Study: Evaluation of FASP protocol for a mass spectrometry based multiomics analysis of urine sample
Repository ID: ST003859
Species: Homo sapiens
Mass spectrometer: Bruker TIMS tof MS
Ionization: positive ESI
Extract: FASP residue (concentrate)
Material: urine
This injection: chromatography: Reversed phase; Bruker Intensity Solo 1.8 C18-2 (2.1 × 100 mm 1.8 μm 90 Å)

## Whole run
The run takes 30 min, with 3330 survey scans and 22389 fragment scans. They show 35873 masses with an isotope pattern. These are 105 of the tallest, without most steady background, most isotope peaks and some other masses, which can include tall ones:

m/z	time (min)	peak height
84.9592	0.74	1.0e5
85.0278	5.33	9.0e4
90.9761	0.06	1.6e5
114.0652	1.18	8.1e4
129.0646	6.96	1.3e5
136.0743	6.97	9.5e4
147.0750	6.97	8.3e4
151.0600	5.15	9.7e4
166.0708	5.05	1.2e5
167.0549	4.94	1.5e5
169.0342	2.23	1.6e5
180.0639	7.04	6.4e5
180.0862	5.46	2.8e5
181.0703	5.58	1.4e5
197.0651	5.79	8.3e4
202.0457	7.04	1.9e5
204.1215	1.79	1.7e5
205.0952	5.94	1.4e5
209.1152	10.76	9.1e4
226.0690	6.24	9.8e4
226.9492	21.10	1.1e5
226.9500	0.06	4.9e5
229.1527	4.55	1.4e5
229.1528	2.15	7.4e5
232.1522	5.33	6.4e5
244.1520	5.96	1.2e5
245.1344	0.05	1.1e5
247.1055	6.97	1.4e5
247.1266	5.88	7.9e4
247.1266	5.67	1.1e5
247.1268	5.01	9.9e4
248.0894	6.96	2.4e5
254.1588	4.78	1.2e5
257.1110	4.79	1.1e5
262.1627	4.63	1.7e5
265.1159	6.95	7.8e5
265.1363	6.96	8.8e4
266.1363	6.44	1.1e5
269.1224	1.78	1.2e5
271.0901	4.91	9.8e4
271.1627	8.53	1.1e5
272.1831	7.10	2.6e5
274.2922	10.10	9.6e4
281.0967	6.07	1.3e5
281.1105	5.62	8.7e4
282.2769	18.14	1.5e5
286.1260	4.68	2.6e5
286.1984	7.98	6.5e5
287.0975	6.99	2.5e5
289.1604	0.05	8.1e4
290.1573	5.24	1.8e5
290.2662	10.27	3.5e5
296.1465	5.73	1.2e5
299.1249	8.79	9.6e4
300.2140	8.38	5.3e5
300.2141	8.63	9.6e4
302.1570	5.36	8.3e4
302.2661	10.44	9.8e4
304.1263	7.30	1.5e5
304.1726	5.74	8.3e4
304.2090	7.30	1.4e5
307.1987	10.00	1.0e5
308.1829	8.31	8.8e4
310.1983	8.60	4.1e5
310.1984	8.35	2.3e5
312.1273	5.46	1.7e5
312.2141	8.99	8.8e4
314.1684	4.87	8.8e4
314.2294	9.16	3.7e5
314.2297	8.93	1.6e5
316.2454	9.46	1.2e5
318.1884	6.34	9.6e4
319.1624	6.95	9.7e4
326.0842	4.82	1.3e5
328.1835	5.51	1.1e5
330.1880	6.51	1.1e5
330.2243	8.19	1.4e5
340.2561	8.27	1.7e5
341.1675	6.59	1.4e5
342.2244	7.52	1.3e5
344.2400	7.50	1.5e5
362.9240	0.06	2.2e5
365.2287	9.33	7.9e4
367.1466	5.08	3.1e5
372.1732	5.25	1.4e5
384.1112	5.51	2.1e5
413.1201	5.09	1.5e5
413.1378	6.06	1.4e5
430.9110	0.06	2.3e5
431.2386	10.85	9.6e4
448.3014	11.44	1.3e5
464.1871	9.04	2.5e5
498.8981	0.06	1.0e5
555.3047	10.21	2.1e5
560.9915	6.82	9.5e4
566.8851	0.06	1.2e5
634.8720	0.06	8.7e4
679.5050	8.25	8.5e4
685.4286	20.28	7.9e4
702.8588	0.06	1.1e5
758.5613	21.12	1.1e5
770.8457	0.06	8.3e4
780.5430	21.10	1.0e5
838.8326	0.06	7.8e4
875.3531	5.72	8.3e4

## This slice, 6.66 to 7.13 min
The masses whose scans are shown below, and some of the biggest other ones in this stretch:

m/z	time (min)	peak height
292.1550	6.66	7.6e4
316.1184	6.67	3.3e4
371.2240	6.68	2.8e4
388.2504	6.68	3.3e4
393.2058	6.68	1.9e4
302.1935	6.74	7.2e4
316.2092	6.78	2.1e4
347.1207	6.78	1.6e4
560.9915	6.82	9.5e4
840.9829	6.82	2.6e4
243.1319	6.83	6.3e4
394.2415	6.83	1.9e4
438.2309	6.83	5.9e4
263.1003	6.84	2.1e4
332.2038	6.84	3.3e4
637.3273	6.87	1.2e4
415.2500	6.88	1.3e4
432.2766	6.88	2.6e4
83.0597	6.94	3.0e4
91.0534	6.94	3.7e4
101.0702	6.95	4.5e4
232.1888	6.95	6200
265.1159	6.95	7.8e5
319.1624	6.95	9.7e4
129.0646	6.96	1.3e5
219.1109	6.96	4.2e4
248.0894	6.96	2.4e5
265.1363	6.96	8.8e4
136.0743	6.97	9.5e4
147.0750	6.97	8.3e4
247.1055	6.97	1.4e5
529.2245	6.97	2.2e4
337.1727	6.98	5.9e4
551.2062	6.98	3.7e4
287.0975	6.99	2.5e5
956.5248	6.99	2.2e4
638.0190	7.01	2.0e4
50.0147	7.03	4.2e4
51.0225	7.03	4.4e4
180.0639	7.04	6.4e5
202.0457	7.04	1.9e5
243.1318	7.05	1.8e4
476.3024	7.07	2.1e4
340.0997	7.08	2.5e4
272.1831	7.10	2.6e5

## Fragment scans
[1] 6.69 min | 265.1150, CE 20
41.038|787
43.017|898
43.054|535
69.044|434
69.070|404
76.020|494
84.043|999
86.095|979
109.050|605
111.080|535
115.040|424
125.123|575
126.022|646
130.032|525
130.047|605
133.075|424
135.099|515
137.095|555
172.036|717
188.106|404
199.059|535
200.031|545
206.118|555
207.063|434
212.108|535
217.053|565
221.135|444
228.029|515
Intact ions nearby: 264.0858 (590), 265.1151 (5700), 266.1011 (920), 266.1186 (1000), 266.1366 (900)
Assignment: Tentative composition C13H17N2O4+. A better scan would help confirm this.

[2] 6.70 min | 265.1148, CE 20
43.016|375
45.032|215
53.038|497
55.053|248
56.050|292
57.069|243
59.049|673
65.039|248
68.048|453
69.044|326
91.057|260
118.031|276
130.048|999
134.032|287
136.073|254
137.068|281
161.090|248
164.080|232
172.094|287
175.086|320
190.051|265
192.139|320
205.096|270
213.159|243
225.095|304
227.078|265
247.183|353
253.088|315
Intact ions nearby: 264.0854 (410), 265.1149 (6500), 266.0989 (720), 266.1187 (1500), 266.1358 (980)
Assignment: Tentative composition C13H17N2O4+. A better scan would help confirm this.

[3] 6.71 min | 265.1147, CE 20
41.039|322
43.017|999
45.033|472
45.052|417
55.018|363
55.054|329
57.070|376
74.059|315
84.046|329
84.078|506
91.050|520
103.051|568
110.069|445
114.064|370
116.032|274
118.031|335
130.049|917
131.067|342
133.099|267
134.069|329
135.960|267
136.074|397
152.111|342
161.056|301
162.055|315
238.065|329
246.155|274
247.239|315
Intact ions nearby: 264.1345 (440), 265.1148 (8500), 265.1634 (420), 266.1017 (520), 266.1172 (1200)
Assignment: Tentative composition C13H17N2O4+. A better scan would help confirm this.

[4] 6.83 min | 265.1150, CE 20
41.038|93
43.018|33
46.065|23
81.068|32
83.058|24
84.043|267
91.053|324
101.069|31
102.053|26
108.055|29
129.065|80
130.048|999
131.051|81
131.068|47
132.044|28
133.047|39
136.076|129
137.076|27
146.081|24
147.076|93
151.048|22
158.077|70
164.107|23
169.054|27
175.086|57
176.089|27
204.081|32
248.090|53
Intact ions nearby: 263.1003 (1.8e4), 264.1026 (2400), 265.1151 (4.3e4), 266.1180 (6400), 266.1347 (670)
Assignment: [M+H]+ of C13H16N2O4: Phenylacetylglutamine, NC(=O)CCC(NC(=O)Cc1ccccc1)C(=O)O.
Chance of each structure for C13H16N2O4 [M+H]+: 92% Phenylacetylglutamine, NC(=O)CCC(NC(=O)Cc1ccccc1)C(=O)O | 8% none of these
Fragment ions: 248.090 = C13H14NO4+ (loss of NH3) | 175.086 = C10H11N2O+ (loss of C3H6O3) | 147.076 = C5H11N2O3+ from *NC(CCC(N)=O)C(=O)O | 130.048 = C5H8NO3+ from *C(CCC(N)=O)C(=O)O | 129.065 = C5H9N2O2+ | 91.053 = C7H7+ benzyl/tropylium | 84.043 = C4H6NO+ | 41.038 = C3H5+

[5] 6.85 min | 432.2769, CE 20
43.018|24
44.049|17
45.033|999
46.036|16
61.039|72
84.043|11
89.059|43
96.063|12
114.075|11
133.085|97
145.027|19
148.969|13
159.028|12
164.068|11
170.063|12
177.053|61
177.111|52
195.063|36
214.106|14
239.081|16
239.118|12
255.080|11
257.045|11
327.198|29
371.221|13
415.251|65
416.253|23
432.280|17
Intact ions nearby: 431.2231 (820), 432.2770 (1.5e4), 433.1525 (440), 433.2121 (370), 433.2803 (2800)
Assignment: [M+NH4]+ of C18H38O10; best candidate, uncertain: Nonaethylene glycol, OCCOCCOCCOCCOCCOCCOCCOCCOCCO.
Chance of each structure for C18H38O10 [M+NH4]+: 68% Nonaethylene glycol, OCCOCCOCCOCCOCCOCCOCCOCCOCCO | 32% none of these
Fragment ions: 432.280 = C18H42NO10+ precursor | 415.251 = C18H39O10+ (loss of NH3) | 177.111 = C8H17O4+ | 177.053 = C10H9O3+ | 133.085 = C6H13O3+ | 89.059 = C4H9O2+ | 45.033 = C2H5O+

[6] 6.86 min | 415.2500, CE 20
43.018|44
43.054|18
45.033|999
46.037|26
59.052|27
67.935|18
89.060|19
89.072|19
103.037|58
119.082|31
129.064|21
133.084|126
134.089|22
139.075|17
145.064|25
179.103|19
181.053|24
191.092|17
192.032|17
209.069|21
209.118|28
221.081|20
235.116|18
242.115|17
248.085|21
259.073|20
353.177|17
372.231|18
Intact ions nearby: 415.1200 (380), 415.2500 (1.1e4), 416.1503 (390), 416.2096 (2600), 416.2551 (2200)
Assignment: Comes out with scan 5, and the two masses fit one molecule, C18H38O10, as [M+NH4]+ there and [M+H]+ here. [M+H]+ of C18H38O10; best candidate, uncertain: Nonaethylene glycol, OCCOCCOCCOCCOCCOCCOCCOCCOCCO. This ion alone may not settle the call.
Fragment ions: 103.037 = C4H7O3+ | 45.033 = C2H5O+ | 43.018 = C2H3O+

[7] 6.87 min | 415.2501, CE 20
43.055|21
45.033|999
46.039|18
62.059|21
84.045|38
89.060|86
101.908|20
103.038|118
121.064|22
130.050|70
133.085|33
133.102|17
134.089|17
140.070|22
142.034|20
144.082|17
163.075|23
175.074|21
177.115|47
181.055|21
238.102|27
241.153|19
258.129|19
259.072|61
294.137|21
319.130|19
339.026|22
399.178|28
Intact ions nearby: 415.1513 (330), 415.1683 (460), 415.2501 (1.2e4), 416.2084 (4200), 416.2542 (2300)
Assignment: Elutes with scan 5, and together they fit one molecule, C18H38O10, as [M+NH4]+ there and [M+H]+ here. [M+H]+ of C18H38O10; best candidate, uncertain: Nonaethylene glycol, OCCOCCOCCOCCOCCOCCOCCOCCOCCO.
Chance of each structure for C18H38O10 [M+H]+: 63% Nonaethylene glycol, OCCOCCOCCOCCOCCOCCOCCOCCOCCO | 37% none of these
Fragment ions: 103.038 = C4H7O3+ | 89.060 = C4H9O2+ | 45.033 = C2H5O+

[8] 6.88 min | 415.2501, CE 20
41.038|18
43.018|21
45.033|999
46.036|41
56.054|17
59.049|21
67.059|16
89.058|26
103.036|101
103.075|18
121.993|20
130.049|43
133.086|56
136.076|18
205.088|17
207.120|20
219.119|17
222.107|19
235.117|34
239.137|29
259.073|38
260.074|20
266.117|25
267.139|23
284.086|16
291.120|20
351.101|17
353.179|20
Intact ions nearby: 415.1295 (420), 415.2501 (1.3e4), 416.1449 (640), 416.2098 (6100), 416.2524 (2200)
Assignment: Elutes with scan 5, and the two masses fit one molecule, C18H38O10, as [M+NH4]+ there and [M+H]+ here. [M+H]+ of C18H38O10; best candidate, uncertain: Nonaethylene glycol, OCCOCCOCCOCCOCCOCCOCCOCCOCCO. This ion alone may not settle the call.
Fragment ions: 45.033 = C2H5O+

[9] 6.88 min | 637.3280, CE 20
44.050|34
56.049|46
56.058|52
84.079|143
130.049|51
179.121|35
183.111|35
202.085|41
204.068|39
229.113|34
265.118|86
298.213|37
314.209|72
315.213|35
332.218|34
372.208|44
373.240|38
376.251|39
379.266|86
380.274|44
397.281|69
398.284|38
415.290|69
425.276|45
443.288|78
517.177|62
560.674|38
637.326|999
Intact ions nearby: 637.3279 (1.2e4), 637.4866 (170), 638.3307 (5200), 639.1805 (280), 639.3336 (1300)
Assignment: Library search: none. No confident formula. By mass alone: 130.049 C5H8NO3+, 56.049 C3H6N+, 44.050 C2H6N+.

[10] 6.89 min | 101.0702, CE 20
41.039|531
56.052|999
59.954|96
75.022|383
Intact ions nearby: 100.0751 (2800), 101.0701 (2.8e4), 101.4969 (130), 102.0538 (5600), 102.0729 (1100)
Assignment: Composition C4H9N2O+; not identified further. This ion alone may not settle the call. Much of the strong signal is not assigned to this ion.

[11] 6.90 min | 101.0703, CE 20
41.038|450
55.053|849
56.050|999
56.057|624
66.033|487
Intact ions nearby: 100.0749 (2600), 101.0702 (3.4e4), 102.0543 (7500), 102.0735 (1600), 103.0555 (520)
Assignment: Tentative composition C4H9N2O+.
Fragment ions: 66.033 = C4H4N+ (loss of H2O + NH3) | 56.050 = C3H6N+ (loss of CH3NO) | 41.038 = C3H5+ (loss of CH4N2O)

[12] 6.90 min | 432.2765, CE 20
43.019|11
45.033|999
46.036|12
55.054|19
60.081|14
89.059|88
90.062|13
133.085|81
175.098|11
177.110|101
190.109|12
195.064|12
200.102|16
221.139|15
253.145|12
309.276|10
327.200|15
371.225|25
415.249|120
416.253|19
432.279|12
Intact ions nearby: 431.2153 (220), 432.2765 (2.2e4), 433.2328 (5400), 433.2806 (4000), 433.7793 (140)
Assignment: [M+NH4]+ of C18H38O10; best candidate, uncertain: Nonaethylene glycol, OCCOCCOCCOCCOCCOCCOCCOCCOCCO. Likely class: Organooxygen compounds.
Chance of each structure for C18H38O10 [M+NH4]+: 69% Nonaethylene glycol, OCCOCCOCCOCCOCCOCCOCCOCCOCCO | 31% none of these
Fragment ions: 432.279 = C18H42NO10+ precursor | 415.249 = C18H39O10+ (loss of NH3) | 177.110 = C8H17O4+ | 133.085 = C6H13O3+ | 89.059 = C4H9O2+ | 45.033 = C2H5O+

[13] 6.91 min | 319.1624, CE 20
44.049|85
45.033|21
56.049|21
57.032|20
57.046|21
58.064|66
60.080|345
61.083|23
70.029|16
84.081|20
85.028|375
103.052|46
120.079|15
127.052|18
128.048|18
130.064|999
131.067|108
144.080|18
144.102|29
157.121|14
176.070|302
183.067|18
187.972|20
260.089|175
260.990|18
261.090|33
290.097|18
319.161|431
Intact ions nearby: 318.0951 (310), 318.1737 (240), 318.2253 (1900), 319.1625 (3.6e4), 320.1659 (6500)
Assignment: [M+H]+ of C17H22N2O4; best candidate, uncertain: C[N+](C)(C)CC(CC(=O)[O-])OC(=O)Cc1c[nH]c2ccccc12.
Chance of each structure for C17H22N2O4 [M+H]+: 61% C[N+](C)(C)CC(CC(=O)[O-])OC(=O)Cc1c[nH]c2ccccc12 | 39% none of these
Fragment ions: 319.161 = C17H23N2O4+ precursor | 176.070 = C10H10NO2+ | 130.064 = C9H8N+ | 85.028 = C4H5O2+ | 60.080 = C3H10N+ | 58.064 = C3H8N+ | 44.049 = C2H6N+

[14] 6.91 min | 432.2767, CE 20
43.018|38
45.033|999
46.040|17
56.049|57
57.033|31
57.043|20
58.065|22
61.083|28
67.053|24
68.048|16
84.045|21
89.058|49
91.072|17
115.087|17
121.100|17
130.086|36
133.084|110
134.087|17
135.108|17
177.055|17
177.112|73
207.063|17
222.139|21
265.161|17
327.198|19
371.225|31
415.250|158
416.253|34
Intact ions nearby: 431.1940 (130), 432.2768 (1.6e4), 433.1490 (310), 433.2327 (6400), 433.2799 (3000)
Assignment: [M+NH4]+ of C18H38O10; best candidate, uncertain: Nonaethylene glycol, OCCOCCOCCOCCOCCOCCOCCOCCOCCO.
Chance of each structure for C18H38O10 [M+NH4]+: 66% Nonaethylene glycol, OCCOCCOCCOCCOCCOCCOCCOCCOCCO | 34% none of these
Fragment ions: 415.250 = C18H39O10+ (loss of NH3) | 177.112 = C8H17O4+ | 133.084 = C6H13O3+ | 89.058 = C4H9O2+ | 45.033 = C2H5O+

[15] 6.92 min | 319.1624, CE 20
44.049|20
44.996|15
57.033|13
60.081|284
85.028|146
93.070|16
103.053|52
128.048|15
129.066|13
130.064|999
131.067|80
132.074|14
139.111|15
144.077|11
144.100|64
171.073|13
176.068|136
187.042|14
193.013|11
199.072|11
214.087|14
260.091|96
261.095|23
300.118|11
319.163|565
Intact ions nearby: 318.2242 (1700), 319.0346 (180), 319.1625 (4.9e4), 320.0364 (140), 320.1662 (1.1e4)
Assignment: [M+H]+ of C17H22N2O4; best candidate, uncertain: C[N+](C)(C)CC(CC(=O)[O-])OC(=O)Cc1c[nH]c2ccccc12.
Chance of each structure for C17H22N2O4 [M+H]+: 53% C[N+](C)(C)CC(CC(=O)[O-])OC(=O)Cc1c[nH]c2ccccc12 | 3% C[N+](C)(C)CC(CC(=O)[O-])OC(=O)Cn1ccc2ccccc21 (in silico) | 44% none of these
Fragment ions: 319.163 = C17H23N2O4+ precursor | 260.091 = C14H14NO4+ (loss of C3H9N) | 144.100 = C7H14NO2+ | 130.064 = C9H8N+ | 103.053 = C8H7+ | 85.028 = C4H5O2+ | 60.081 = C3H10N+

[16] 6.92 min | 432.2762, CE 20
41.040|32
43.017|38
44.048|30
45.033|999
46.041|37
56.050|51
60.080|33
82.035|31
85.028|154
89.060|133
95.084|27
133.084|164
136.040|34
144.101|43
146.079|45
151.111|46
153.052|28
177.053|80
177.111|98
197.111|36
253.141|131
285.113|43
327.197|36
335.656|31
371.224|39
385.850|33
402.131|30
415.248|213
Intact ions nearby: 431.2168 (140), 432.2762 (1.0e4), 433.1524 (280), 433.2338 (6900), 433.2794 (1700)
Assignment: [M+NH4]+ of C18H38O10; best candidate, uncertain: Nonaethylene glycol, OCCOCCOCCOCCOCCOCCOCCOCCOCCO. Likely class: Organooxygen compounds.
Chance of each structure for C18H38O10 [M+NH4]+: 65% Nonaethylene glycol, OCCOCCOCCOCCOCCOCCOCCOCCOCCO | 35% none of these
Fragment ions: 177.111 = C8H17O4+ | 177.053 = C10H9O3+ | 151.111 = C10H15O+ | 133.084 = C6H13O3+ | 89.060 = C4H9O2+ | 85.028 = C4H5O2+ | 45.033 = C2H5O+

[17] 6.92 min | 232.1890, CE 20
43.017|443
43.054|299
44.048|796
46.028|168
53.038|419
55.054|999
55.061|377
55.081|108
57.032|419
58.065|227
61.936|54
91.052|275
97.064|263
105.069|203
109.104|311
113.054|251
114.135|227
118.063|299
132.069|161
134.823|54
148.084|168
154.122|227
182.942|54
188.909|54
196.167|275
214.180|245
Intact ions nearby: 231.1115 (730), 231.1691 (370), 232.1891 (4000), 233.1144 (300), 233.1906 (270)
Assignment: Tentative composition C12H26NO3+.
Fragment ions: 214.180 = C12H24NO2+ (loss of H2O) | 154.122 = C9H16NO+ | 105.069 = C8H9+ | 97.064 = C6H9O+ | 58.065 = C3H8N+ | 55.054 = C4H7+ | 53.038 = C4H5+ | 46.028 = CH4NO+ | 44.048 = C2H6N+ | 43.054 = C3H7+ | 43.017 = C2H3O+

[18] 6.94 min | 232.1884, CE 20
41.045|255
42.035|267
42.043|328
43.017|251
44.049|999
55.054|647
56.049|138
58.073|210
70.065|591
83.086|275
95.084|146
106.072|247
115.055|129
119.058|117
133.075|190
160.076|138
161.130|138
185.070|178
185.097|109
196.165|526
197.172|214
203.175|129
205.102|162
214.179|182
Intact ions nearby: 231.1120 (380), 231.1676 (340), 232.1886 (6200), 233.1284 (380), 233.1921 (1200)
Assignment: Tentative composition C12H26NO3+.
Fragment ions: 214.179 = C12H24NO2+ (loss of H2O) | 161.130 = C12H17+ | 83.086 = C6H11+ | 70.065 = C4H8N+ | 56.049 = C3H6N+ | 55.054 = C4H7+ | 44.049 = C2H6N+ | 43.017 = C2H3O+ | 42.035 = C2H4N+

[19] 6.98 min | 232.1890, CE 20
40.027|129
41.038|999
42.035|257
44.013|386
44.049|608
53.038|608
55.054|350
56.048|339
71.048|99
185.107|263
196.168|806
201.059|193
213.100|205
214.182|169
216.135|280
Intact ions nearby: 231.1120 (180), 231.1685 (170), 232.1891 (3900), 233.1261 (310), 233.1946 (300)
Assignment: Tentative composition C12H26NO3+.
Fragment ions: 196.168 = C12H22NO+ (loss of 2 H2O) | 71.048 = C4H7O+ | 56.048 = C3H6N+ | 55.054 = C4H7+ | 53.038 = C4H5+ | 44.049 = C2H6N+ | 44.013 = CH2NO+ | 41.038 = C3H5+

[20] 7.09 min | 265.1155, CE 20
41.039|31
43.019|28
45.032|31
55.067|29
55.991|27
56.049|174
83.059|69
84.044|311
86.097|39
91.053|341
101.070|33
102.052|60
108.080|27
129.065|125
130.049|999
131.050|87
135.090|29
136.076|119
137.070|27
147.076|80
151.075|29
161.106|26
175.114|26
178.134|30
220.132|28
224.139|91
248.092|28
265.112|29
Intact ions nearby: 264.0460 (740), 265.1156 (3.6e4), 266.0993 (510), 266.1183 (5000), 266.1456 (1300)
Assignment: [M+H]+ of C13H16N2O4: Phenylacetylglutamine, NC(=O)CCC(NC(=O)Cc1ccccc1)C(=O)O. Likely class: Carboxylic acids and derivatives.
Chance of each structure for C13H16N2O4 [M+H]+: 92% Phenylacetylglutamine, NC(=O)CCC(NC(=O)Cc1ccccc1)C(=O)O | 8% none of these
Fragment ions: 130.049 = C5H8NO3+ from *C(CCC(N)=O)C(=O)O | 129.065 = C5H9N2O2+ | 91.053 = C7H7+ benzyl/tropylium | 84.044 = C4H6NO+ | 83.059 = C4H7N2+ | 56.049 = C3H6N+

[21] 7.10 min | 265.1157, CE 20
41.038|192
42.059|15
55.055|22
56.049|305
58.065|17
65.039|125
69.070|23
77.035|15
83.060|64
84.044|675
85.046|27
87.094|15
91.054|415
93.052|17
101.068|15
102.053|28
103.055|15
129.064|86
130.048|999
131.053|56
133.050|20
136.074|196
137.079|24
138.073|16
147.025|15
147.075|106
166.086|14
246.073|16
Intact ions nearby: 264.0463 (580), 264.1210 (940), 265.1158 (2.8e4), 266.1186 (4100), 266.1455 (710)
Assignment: [M+H]+ of C13H16N2O4. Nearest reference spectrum Phenylacetylglutamine, NC(=O)CCC(NC(=O)Cc1ccccc1)C(=O)O; the fit is partial, so an isomer is as likely.
Fragment ions: 136.074 = C8H10NO+ | 130.048 = C5H8NO3+ | 129.064 = C5H9N2O2+ | 91.054 = C7H7+ | 84.044 = C4H6NO+ | 83.060 = C4H7N2+ | 65.039 = C5H5+ | 56.049 = C3H6N+ | 41.038 = C3H5+

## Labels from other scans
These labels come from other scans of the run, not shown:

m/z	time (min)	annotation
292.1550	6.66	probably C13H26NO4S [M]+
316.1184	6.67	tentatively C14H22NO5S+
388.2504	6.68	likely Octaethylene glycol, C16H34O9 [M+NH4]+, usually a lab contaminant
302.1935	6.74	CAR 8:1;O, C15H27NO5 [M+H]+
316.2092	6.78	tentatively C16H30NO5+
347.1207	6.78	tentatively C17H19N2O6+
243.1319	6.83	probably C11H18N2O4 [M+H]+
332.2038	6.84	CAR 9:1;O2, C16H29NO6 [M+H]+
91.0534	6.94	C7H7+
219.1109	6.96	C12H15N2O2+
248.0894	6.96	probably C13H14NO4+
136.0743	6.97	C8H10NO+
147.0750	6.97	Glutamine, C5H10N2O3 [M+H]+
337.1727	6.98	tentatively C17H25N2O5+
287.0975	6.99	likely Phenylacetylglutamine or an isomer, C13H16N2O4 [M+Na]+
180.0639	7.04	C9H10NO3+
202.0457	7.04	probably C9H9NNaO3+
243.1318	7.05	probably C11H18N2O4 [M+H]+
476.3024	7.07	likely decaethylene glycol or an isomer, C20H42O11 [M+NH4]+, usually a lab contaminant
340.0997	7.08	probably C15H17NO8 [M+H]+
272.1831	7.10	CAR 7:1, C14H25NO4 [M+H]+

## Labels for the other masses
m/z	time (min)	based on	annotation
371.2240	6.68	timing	probably [M+H]+ of the molecule that gives 388.2504 (likely Octaethylene glycol), usually a lab contaminant
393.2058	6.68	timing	probably [M+Na]+ of the molecule that gives 388.2504 (likely Octaethylene glycol), usually a lab contaminant
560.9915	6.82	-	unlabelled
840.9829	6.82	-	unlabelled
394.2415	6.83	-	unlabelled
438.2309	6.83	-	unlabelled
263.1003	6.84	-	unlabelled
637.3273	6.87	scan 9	unlabelled
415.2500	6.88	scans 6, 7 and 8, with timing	probably [M+H]+ of the molecule that gives 432.2766 (tentatively Nonaethylene glycol), usually a lab contaminant
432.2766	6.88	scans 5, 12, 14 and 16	tentatively Nonaethylene glycol, C18H38O10 [M+NH4]+, usually a lab contaminant
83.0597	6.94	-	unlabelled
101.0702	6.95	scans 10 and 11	probably C4H9N2O+ (the spectrum may be mixed)
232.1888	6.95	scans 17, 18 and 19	tentatively C12H26NO3+
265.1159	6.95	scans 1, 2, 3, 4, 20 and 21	Phenylacetylglutamine, C13H16N2O4 [M+H]+
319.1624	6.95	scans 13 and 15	tentatively C[N+](C)(C)CC(CC(=O)[O-])OC(=O)Cc1c[nH]c2ccccc12, C17H22N2O4 [M+H]+
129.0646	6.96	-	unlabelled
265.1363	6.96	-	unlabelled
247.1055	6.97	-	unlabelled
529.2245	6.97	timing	probably [2M+H]+ of the molecule that gives 265.1159 (Phenylacetylglutamine)
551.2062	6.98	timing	probably [2M+Na]+ of the molecule that gives 265.1159 (Phenylacetylglutamine)
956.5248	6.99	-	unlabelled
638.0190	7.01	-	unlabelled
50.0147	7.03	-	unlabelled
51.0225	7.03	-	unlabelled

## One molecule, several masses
- At 6.68 min, 3 masses probably come from one molecule, likely Octaethylene glycol (C16H34O9), usually a lab contaminant: 388.2504 [M+NH4]+, 371.2240 [M+H]+ and 393.2058 [M+Na]+.
- At 6.88 min, 2 masses probably come from one molecule, tentatively Nonaethylene glycol (C18H38O10), usually a lab contaminant: 432.2766 [M+NH4]+ and 415.2500 [M+H]+.
- At 6.95 min, 3 masses probably come from one molecule, Phenylacetylglutamine (C13H16N2O4): 265.1159 [M+H]+, 529.2245 [2M+H]+ and 551.2062 [2M+Na]+.